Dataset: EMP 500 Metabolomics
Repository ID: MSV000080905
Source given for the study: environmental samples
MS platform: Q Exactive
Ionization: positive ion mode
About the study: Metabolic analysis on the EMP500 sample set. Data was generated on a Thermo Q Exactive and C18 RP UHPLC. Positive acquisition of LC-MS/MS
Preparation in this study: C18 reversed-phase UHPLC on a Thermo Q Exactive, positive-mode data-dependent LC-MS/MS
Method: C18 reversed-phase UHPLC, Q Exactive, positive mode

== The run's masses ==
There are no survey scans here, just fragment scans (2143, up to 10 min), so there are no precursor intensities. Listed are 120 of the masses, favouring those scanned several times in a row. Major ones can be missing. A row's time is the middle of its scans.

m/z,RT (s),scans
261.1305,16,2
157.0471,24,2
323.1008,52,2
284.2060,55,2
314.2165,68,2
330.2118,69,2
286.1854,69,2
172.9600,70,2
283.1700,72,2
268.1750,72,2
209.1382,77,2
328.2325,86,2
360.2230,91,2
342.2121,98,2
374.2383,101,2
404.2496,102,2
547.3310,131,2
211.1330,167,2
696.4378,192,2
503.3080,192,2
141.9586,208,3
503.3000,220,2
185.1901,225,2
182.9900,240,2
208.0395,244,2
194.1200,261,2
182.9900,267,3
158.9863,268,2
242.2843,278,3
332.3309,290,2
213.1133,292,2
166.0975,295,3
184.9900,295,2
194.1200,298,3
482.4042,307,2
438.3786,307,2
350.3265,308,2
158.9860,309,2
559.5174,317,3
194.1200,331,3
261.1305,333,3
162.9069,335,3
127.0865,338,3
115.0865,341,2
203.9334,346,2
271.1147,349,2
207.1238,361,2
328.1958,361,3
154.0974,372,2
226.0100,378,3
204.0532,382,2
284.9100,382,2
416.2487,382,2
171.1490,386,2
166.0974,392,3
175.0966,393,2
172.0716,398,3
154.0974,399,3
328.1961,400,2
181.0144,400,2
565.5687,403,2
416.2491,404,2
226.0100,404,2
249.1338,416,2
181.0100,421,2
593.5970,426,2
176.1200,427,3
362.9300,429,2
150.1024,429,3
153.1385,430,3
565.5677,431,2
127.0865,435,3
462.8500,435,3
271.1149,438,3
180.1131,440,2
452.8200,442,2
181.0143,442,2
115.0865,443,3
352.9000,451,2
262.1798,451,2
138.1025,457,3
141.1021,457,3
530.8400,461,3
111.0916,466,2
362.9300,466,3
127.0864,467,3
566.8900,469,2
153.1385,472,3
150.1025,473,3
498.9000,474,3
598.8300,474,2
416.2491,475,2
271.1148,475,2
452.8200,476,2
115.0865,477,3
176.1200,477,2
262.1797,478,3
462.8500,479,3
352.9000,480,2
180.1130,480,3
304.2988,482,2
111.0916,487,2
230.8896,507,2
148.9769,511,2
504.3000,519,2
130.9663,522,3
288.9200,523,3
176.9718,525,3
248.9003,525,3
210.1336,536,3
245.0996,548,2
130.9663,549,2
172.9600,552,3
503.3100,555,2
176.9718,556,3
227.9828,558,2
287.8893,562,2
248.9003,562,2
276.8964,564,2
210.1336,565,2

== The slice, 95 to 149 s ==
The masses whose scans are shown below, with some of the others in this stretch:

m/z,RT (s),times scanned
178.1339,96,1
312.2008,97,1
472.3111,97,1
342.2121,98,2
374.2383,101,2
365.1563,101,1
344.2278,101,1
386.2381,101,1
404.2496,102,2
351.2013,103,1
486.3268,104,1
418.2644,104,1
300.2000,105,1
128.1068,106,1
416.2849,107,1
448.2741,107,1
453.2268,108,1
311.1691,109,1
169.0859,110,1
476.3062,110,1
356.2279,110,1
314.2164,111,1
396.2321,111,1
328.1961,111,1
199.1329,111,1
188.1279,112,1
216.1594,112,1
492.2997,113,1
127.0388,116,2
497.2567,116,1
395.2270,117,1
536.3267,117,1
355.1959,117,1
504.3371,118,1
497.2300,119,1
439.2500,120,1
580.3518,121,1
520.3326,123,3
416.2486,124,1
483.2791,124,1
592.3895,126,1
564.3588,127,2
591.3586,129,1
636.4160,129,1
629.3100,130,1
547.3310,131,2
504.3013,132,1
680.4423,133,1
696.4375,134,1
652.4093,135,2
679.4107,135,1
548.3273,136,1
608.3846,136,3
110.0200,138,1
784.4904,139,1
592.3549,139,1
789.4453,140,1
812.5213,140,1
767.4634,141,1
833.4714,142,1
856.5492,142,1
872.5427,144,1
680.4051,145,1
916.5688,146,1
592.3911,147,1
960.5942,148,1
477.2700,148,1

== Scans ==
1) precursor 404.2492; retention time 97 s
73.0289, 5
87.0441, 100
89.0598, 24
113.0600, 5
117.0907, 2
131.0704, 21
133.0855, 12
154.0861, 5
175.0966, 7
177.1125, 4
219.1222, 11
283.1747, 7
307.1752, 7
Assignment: Ion formula C16H38NO10+; adduct and structure open. Another ion of the same compound would help confirm this. Estimated probability 0.95.
Peak formulas, by exact mass: 73.0289: C3H5O2+; 87.0441: C4H7O2+; 89.0598: C4H9O2+; 113.0600: C6H9O2+; 131.0704: C6H11O3+; 154.0861: C8H12NO2+; 175.0966: C8H15O4+; 177.1125: C8H17O4+; 219.1222: C10H19O5+; 283.1747: C12H27O7+; 307.1752: C14H27O7+

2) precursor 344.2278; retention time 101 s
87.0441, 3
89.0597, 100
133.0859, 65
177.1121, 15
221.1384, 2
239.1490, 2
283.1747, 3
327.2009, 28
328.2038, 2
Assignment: heptaethylene glycol, OCCOCCOCCOCCOCCOCCOCCO; C14H30O8, [M+NH4]+. No standard was run. Estimated probability 0.96. Class: Organooxygen compounds.
Ranked candidates for C14H30O8 [M+NH4]+: heptaethylene glycol, OCCOCCOCCOCCOCCOCCOCCO 96%; none of these 4%
Peak formulas, by exact mass: 89.0597: C4H9O2+ (piece *CCOCCO); 177.1121: C8H17O4+ (piece *CCOCCOCCOCCO); 327.2009: C14H31O8+ (loss of NH3)

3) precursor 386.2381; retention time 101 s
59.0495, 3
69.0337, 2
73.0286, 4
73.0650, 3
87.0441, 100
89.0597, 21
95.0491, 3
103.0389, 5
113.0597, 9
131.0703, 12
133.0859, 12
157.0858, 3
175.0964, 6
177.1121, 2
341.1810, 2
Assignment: Likely formula C16H32O9 ([M+NH4]+, ion C16H36NO9+). Estimated probability 0.97.
Ranked candidates for C16H32O9 [M+NH4]+: CC(=O)OCCOCCOCCOCCOCCOCCOCCO (in silico) 7%; COC(=O)CCOCCOCCOCCOCCOCCOCCO 3%; none of these 90%
Peak formulas, by exact mass: 87.0441: C4H7O2+; 89.0597: C4H9O2+; 103.0389: C4H7O3+; 113.0597: C6H9O2+; 131.0703: C6H11O3+; 175.0964: C8H15O4+

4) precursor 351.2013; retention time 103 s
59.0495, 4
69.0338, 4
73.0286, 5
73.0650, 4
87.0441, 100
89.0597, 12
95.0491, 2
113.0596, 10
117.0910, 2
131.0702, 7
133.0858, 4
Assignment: Likely formula C16H30O8 ([M+H]+, ion C16H31O8+). Estimated probability 0.86.
Peak formulas, by exact mass: 59.0495: C3H7O+; 73.0286: C3H5O2+; 87.0441: C4H7O2+; 89.0597: C4H9O2+; 113.0596: C6H9O2+; 131.0702: C6H11O3+

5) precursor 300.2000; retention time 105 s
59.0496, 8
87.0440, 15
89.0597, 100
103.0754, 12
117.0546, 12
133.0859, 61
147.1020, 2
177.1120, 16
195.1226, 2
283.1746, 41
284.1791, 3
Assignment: Hexaethylene glycol, OCCOCCOCCOCCOCCOCCO; C12H26O7, [M+NH4]+. No standard was run. Estimated probability 0.92. Class: Organooxygen compounds.
Ranked candidates for C12H26O7 [M+NH4]+: Hexaethylene glycol, OCCOCCOCCOCCOCCOCCO 92%; none of these 8%
Peak formulas, by exact mass: 59.0496: C3H7O+; 87.0440: C4H7O2+; 89.0597: C4H9O2+ (piece *CCOCCO); 103.0754: C5H11O2+; 117.0546: C5H9O3+; 283.1746: C12H27O7+ (loss of NH3)

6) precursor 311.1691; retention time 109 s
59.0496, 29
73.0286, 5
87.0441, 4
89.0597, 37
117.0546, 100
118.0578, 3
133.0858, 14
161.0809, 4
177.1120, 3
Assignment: Ion formula C13H27O8+; adduct and structure open. Estimated probability 1.00.
Peak formulas, by exact mass: 59.0496: C3H7O+; 73.0286: C3H5O2+; 87.0441: C4H7O2+; 89.0597: C4H9O2+; 117.0546: C5H9O3+

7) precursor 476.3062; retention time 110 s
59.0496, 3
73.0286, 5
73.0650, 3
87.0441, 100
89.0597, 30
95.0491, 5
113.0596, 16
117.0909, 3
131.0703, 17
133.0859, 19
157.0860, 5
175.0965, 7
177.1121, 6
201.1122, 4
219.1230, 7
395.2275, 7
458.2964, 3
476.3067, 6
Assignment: Likely decaethylene glycol, OCCOCCOCCOCCOCCOCCOCCOCCOCCOCCO (C20H42O11, [M+NH4]+). Estimated probability 0.73. Class: Organooxygen compounds.
Ranked candidates for C20H42O11 [M+NH4]+: decaethylene glycol, OCCOCCOCCOCCOCCOCCOCCOCCOCCOCCO 73%; COC(COCCOCCOCCOCCOCCOCCOCCOCCO)OC 3%; none of these 24%
Peak formulas, by exact mass: 73.0286: C3H5O2+; 87.0441: C4H7O2+; 89.0597: C4H9O2+ (piece *CCOCCO); 95.0491: C6H7O+; 113.0596: C6H9O2+; 131.0703: C6H11O3+; 157.0860: C8H13O3+; 175.0965: C8H15O4+; 177.1121: C8H17O4+ (piece *CCOCCOCCOCCO); 219.1230: C10H19O5+; 395.2275: C18H35O9+; 476.3067: C20H46NO11+ (precursor)

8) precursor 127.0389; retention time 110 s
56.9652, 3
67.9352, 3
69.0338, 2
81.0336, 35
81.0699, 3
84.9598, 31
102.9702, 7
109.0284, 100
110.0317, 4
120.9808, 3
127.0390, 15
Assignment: Ion formula C6H7O3+; adduct and structure open. Estimated probability 1.00.
Peak formulas, by exact mass: 81.0336: C5H5O+ (loss of CH2O2); 109.0284: C6H5O2+ (loss of H2O); 127.0390: C6H7O3+ (precursor)

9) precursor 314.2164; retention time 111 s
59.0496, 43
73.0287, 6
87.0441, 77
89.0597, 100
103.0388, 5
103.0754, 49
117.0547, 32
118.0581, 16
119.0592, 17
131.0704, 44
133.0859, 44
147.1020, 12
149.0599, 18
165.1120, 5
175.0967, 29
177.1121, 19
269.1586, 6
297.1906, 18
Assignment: Tentative composition C13H32NO7+. Estimated probability 0.74. Class: Organooxygen compounds.
Peak formulas, by exact mass: 59.0496: C3H7O+; 73.0287: C3H5O2+; 87.0441: C4H7O2+; 89.0597: C4H9O2+; 103.0388: C4H7O3+; 103.0754: C5H11O2+; 117.0547: C5H9O3+; 131.0704: C6H11O3+; 147.1020: C7H15O3+; 149.0599: C9H9O2+; 165.1120: C7H17O4+; 269.1586: C11H25O7+ (loss of C2H7N); 297.1906: C13H29O7+ (loss of NH3)

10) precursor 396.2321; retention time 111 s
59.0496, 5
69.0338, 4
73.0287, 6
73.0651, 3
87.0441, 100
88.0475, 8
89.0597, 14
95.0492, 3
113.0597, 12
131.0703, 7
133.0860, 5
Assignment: Small ions: 131.0703 C6H11O3+, 113.0597 C6H9O2+, 89.0597 C4H9O2+, 87.0441 C4H7O2+, 73.0287 C3H5O2+. No formula scored well. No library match.

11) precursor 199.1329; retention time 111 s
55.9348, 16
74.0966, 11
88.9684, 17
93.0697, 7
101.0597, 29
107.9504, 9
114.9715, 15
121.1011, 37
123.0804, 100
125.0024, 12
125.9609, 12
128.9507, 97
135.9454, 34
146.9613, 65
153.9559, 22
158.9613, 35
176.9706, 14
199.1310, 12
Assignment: Likely formula C11H18O3 ([M+H]+, ion C11H19O3+). Much of the strong signal is not assigned to this ion.

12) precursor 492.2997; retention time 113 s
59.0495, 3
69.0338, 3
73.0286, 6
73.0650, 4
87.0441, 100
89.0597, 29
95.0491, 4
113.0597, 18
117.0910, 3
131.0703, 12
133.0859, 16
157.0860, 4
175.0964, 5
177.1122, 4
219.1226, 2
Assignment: [M+NH4]+ of C20H42O12; a weak lead is OCCOCCOCCOCCOCCOOCCOCCOCCOCCOCCO or something close to it. Estimated probability 0.52.
Ranked candidates for C20H42O12 [M+NH4]+: OCCOCCOCCOCCOCCOOCCOCCOCCOCCOCCO 20%; none of these 80%
Peak formulas, by exact mass: 73.0286: C3H5O2+; 87.0441: C4H7O2+; 89.0597: C4H9O2+; 95.0491: C6H7O+; 113.0597: C6H9O2+; 131.0703: C6H11O3+; 157.0860: C8H13O3+; 175.0964: C8H15O4+

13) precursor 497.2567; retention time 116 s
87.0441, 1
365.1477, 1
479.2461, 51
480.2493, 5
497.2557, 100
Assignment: Appears at about the same time as scan 12, and the two masses fit one molecule, C20H42O12, as [M+NH4]+ there and [M+Na]+ here. [M+Na]+ of C20H42O12; a weak lead is OCCOCCOCCOCCOCCOOCCOCCOCCOCCOCCO or something close to it. Estimated probability 0.52. Class: Organooxygen compounds. Another ion of the same compound would help confirm this.
Peak formulas, by exact mass: 479.2461: C20H40NaO11+ (loss of H2O); 497.2557: C20H42NaO12+ (precursor)

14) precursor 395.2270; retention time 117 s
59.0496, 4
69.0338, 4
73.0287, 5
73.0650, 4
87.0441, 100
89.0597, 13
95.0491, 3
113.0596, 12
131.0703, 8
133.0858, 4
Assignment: Likely formula C18H34O9 ([M+H]+, ion C18H35O9+). Estimated probability 0.85.
Ranked candidates for C18H34O9 [M+H]+: C=COCCOCCOCCOCCOCCOCCOCCOC(C)=O 17%; C=COCCOCCOCCOCCOCCOCCOCCC(=O)OC 5%; C#COCCOCCOCCOCCOCCOCCOCCOCCO 4%; CC(=O)OCCOCCOCCOCCOCCOCC1COC(C)(C)O1 (in silico) 3%; none of these 71%
Peak formulas, by exact mass: 59.0496: C3H7O+; 73.0287: C3H5O2+; 87.0441: C4H7O2+; 89.0597: C4H9O2+; 113.0596: C6H9O2+; 131.0703: C6H11O3+

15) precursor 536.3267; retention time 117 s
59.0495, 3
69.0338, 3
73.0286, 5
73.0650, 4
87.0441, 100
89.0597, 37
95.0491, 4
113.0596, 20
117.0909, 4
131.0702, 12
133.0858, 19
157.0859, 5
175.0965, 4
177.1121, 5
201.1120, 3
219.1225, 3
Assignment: Likely formula C22H46O13 ([M+NH4]+, ion C22H50NO13+). Estimated probability 0.84. Class: Organooxygen compounds.
Peak formulas, by exact mass: 73.0286: C3H5O2+; 73.0650: C4H9O+; 87.0441: C4H7O2+; 89.0597: C4H9O2+; 95.0491: C6H7O+; 113.0596: C6H9O2+; 131.0702: C6H11O3+; 157.0859: C8H13O3+; 175.0965: C8H15O4+; 177.1121: C8H17O4+

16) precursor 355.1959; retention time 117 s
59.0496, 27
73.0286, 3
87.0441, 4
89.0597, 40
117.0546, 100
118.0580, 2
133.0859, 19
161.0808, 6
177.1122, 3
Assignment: Tentatively COC(=O)COCCOCCOCCOCCOCCOCCO (C15H30O9, [M+H]+). Estimated probability 0.62. Class: Carboxylic acids and derivatives.
Ranked candidates for C15H30O9 [M+H]+: COC(=O)COCCOCCOCCOCCOCCOCCO 62%; none of these 38%
Peak formulas, by exact mass: 59.0496: C3H7O+; 87.0441: C4H7O2+; 89.0597: C4H9O2+; 117.0546: C5H9O3+; 161.0808: C7H13O4+

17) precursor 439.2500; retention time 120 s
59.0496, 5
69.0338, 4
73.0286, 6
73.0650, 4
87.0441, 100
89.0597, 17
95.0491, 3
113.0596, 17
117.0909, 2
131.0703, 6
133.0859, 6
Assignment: Small ions: 131.0703 C6H11O3+, 89.0597 C4H9O2+, 87.0441 C4H7O2+, 73.0286 C3H5O2+. Often a marker: 89.0597 (polyethylene glycol unit); isomers are possible. Ranked ion formulas (unconfirmed): C27H35O5+ 0.19. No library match.

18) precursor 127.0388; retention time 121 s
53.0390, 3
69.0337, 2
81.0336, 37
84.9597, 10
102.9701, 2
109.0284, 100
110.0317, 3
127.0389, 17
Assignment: Ion formula C6H7O3+; adduct and structure open. Estimated probability 1.00.
Peak formulas, by exact mass: 81.0336: C5H5O+ (loss of CH2O2); 109.0284: C6H5O2+ (loss of H2O); 127.0389: C6H7O3+ (precursor)

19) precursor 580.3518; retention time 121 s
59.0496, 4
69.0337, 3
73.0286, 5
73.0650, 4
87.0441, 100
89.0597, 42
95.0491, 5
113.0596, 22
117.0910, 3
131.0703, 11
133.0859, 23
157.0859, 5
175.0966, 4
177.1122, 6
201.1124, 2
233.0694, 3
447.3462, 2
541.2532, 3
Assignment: Tentative composition C24H54NO14+. Estimated probability 0.66. Class: Organooxygen compounds.
Ranked candidates for C24H50O14 [M+NH4]+: OCCOCCOCCOCCOCCOCCOCCOCCOCCOCCOCCOCCOO 20%; OCCOCCOCCOCCOCCOCCOOCCOCCOCCOCCOCCOCCO 4%; none of these 76%
Peak formulas, by exact mass: 73.0286: C3H5O2+; 73.0650: C4H9O+; 87.0441: C4H7O2+; 89.0597: C4H9O2+; 95.0491: C6H7O+; 113.0596: C6H9O2+; 131.0703: C6H11O3+; 157.0859: C8H13O3+; 177.1122: C8H17O4+

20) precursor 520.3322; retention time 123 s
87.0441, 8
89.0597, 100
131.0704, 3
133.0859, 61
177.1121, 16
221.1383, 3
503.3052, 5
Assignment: [M+NH4]+, C22H46O12, OCCOCCOCCOCCOCCOCCOCCOCCOCCOCCOCCO, undecaethylene glycol [level 2]. Class: Organic oxygen compounds / Organooxygen compounds.
Peak formulas, by exact mass: 87.0441: C4H7O2+; 89.0597: C4H9O2+ (piece *CCOCCO); 131.0704: C6H11O3+; 177.1121: C8H17O4+ (piece *CCOCCOCCOCCO); 221.1383: C10H21O5+ (piece *CCOCCOCCOCCOCCO); 503.3052: C22H47O12+ (loss of NH3)

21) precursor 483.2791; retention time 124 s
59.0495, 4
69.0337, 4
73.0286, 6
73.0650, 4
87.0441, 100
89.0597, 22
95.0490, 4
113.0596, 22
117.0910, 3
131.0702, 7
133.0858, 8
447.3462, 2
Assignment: Tentative composition C22H43O11+. Estimated probability 0.80.
Peak formulas, by exact mass: 59.0495: C3H7O+; 73.0286: C3H5O2+; 73.0650: C4H9O+; 87.0441: C4H7O2+; 89.0597: C4H9O2+; 95.0490: C6H7O+; 113.0596: C6H9O2+; 131.0702: C6H11O3+

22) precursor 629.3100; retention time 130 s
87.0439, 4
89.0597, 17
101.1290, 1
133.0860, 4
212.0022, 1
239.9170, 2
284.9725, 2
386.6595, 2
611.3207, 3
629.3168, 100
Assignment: Small ions: 89.0597 C4H9O2+, 87.0439 C4H7O2+. Often a marker: 89.0597 (polyethylene glycol unit); isomers are possible. No formula scored well. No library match.

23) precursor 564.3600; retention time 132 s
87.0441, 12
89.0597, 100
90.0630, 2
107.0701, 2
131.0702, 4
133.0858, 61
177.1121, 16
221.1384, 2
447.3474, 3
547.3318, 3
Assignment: [M+NH4]+ of dodecaethylene glycol (C24H50O13); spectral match. OCCOCCOCCOCCOCCOCCOCCOCCOCCOCCOCCOCCO Regioisomers cannot be ruled out by MS2.
Peak formulas, by exact mass: 87.0441: C4H7O2+; 89.0597: C4H9O2+ (piece *CCOCCO); 131.0702: C6H11O3+; 177.1121: C8H17O4+ (piece *CCOCCOCCOCCO); 221.1384: C10H21O5+ (piece *CCOCCOCCOCCOCCO); 547.3318: C24H51O13+ (loss of NH3)

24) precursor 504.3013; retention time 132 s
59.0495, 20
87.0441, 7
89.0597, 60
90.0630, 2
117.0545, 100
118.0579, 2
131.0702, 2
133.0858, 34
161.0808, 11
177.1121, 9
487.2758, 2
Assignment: Likely COC(=O)COCCOCCOCCOCCOCCOCCOCCOCCOCCO (C21H42O12, [M+NH4]+). Estimated probability 0.78. Class: Carboxylic acids and derivatives.
Ranked candidates for C21H42O12 [M+NH4]+: COC(=O)COCCOCCOCCOCCOCCOCCOCCOCCOCCO 78%; none of these 22%
Peak formulas, by exact mass: 59.0495: C3H7O+; 87.0441: C4H7O2+; 89.0597: C4H9O2+ (piece *CCOCCO); 117.0545: C5H9O3+; 161.0808: C7H13O4+; 177.1121: C8H17O4+ (piece *CCOCCOCCOCCO)

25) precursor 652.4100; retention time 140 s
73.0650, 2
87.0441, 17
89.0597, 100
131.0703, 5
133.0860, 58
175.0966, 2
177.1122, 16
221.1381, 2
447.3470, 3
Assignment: [M+NH4]+ of C28H58O15. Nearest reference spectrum HO-PEG14-OH, OCCOCCOCCOCCOCCOCCOCCOCCOCCOCCOCCOCCOCCOCCO; the fit is partial, so an isomer is as likely.
Peak formulas, by exact mass: 73.0650: C4H9O+; 87.0441: C4H7O2+; 89.0597: C4H9O2+; 131.0703: C6H11O3+; 175.0966: C8H15O4+; 177.1122: C8H17O4+; 221.1381: C10H21O5+

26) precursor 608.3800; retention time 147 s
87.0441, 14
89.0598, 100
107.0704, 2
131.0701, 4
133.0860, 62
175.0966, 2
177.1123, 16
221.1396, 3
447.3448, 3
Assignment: Ranked ion formulas (unconfirmed): C33H54NO9+ 0.85. The first would be C33H50O9 as [M+NH4]+. Under C33H54NO9+: fragment formulas: 131.0701 C6H11O3+, 87.0441 C4H7O2+. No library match.

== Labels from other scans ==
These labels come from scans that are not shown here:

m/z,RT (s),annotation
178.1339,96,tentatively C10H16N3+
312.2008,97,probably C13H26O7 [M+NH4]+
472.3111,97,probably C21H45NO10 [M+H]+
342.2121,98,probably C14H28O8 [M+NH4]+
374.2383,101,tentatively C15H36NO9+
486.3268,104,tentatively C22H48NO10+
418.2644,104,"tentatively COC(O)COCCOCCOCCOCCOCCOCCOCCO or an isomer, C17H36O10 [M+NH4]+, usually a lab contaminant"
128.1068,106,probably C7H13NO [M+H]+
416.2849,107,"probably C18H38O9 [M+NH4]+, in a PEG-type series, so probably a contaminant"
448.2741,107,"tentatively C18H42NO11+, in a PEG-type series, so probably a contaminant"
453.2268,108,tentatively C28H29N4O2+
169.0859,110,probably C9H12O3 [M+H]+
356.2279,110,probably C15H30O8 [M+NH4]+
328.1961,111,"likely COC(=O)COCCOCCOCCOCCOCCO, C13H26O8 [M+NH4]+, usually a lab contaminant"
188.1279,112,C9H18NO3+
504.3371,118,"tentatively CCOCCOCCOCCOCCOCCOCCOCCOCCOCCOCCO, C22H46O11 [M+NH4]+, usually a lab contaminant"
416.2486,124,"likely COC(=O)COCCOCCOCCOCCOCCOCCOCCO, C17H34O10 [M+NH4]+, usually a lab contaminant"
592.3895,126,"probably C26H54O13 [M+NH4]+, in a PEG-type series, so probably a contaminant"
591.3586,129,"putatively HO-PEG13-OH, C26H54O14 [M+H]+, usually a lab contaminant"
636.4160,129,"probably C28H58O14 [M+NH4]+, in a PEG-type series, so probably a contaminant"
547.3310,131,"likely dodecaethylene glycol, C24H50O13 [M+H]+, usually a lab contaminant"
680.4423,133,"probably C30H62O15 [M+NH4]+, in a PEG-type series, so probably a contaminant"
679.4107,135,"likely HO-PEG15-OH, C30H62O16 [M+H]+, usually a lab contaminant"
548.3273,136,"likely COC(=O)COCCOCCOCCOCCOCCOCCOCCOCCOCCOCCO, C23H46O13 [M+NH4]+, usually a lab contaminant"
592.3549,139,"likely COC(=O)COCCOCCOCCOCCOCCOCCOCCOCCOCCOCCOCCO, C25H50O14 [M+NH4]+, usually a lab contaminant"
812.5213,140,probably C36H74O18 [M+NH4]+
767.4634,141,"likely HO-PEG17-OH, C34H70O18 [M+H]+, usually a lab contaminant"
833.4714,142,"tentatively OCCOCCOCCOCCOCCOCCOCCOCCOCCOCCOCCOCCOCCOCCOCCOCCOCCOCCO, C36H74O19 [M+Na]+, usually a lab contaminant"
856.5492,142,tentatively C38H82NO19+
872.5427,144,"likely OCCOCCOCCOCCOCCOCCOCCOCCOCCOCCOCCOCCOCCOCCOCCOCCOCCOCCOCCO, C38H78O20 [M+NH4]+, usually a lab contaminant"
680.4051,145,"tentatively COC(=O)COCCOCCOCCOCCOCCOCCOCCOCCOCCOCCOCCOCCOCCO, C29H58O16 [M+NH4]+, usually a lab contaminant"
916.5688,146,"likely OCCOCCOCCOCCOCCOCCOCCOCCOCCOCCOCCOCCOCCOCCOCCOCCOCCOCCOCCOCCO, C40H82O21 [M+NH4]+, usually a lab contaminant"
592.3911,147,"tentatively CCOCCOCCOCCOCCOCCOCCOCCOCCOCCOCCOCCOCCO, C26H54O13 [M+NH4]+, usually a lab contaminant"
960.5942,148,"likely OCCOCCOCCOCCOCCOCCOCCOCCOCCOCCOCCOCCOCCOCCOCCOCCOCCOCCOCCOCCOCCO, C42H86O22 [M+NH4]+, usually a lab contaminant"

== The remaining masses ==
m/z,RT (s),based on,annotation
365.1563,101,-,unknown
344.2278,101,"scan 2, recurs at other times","heptaethylene glycol, C14H30O8 [M+NH4]+, usually a lab contaminant (perhaps background, or a peak's tail)"
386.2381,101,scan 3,probably C16H32O9 [M+NH4]+
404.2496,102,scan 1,probably C16H38NO10+
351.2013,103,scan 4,probably C16H30O8 [M+H]+
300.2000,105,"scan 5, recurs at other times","Hexaethylene glycol, C12H26O7 [M+NH4]+, usually a lab contaminant (perhaps background, or a peak's tail)"
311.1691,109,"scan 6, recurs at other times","C13H27O8+ (perhaps background, or a peak's tail)"
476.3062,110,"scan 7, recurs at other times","likely decaethylene glycol, C20H42O11 [M+NH4]+, usually a lab contaminant (perhaps background, or a peak's tail)"
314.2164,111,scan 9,tentatively C13H32NO7+
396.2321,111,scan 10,unknown
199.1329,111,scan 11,probably C11H18O3 [M+H]+ (the spectrum may be mixed)
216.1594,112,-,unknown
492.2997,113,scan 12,"tentatively OCCOCCOCCOCCOCCOOCCOCCOCCOCCOCCO or an isomer, C20H42O12 [M+NH4]+, usually a lab contaminant"
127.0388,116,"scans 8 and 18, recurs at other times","C6H7O3+ (perhaps background, or a peak's tail)"
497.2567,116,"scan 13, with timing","probably [M+Na]+ of the molecule that gives 492.2997 (tentatively OCCOCCOCCOCCOCCOOCCOCCOCCOCCOCCO or an isomer), usually a lab contaminant"
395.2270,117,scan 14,probably C18H34O9 [M+H]+
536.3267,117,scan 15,"probably C22H46O13 [M+NH4]+, in a PEG-type series, so probably a contaminant"
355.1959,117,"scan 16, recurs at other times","tentatively COC(=O)COCCOCCOCCOCCOCCOCCO, C15H30O9 [M+H]+, usually a lab contaminant (perhaps background, or a peak's tail)"
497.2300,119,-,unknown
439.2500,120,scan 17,unknown
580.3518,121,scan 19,"tentatively C24H54NO14+, in a PEG-type series, so probably a contaminant"
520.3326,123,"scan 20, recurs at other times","putatively undecaethylene glycol, C22H46O12 [M+NH4]+, usually a lab contaminant (perhaps background, or a peak's tail)"
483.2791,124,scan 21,tentatively C22H43O11+
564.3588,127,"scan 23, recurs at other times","putatively dodecaethylene glycol, C24H50O13 [M+NH4]+, usually a lab contaminant (perhaps background, or a peak's tail)"
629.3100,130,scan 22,unknown
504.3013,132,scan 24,"likely COC(=O)COCCOCCOCCOCCOCCOCCOCCOCCOCCO, C21H42O12 [M+NH4]+, usually a lab contaminant"
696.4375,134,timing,"probably [M+NH4]+ of the molecule that gives 679.4107 (likely HO-PEG15-OH), usually a lab contaminant"
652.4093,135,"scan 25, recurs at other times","tentatively HO-PEG14-OH or an isomer, C28H58O15 [M+NH4]+, usually a lab contaminant (perhaps background, or a peak's tail)"
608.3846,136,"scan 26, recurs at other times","unknown (perhaps background, or a peak's tail)"
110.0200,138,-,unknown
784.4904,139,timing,"probably [M+NH4]+ of the molecule that gives 767.4634 (likely HO-PEG17-OH), usually a lab contaminant"
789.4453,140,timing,"probably [M+Na]+ of the molecule that gives 767.4634 (likely HO-PEG17-OH), usually a lab contaminant"
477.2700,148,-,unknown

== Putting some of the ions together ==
- At 113 s, 2 masses probably come from one molecule, tentatively OCCOCCOCCOCCOCCOOCCOCCOCCOCCOCCO or an isomer (C20H42O12), usually a lab contaminant: 492.2997 [M+NH4]+ and 497.2567 [M+Na]+.
- At 135 s, 2 masses probably come from one molecule, likely HO-PEG15-OH (C30H62O16), usually a lab contaminant: 679.4107 [M+H]+ and 696.4375 [M+NH4]+.
- At 141 s, 3 masses probably come from one molecule, likely HO-PEG17-OH (C34H70O18), usually a lab contaminant: 767.4634 [M+H]+, 789.4453 [M+Na]+ and 784.4904 [M+NH4]+.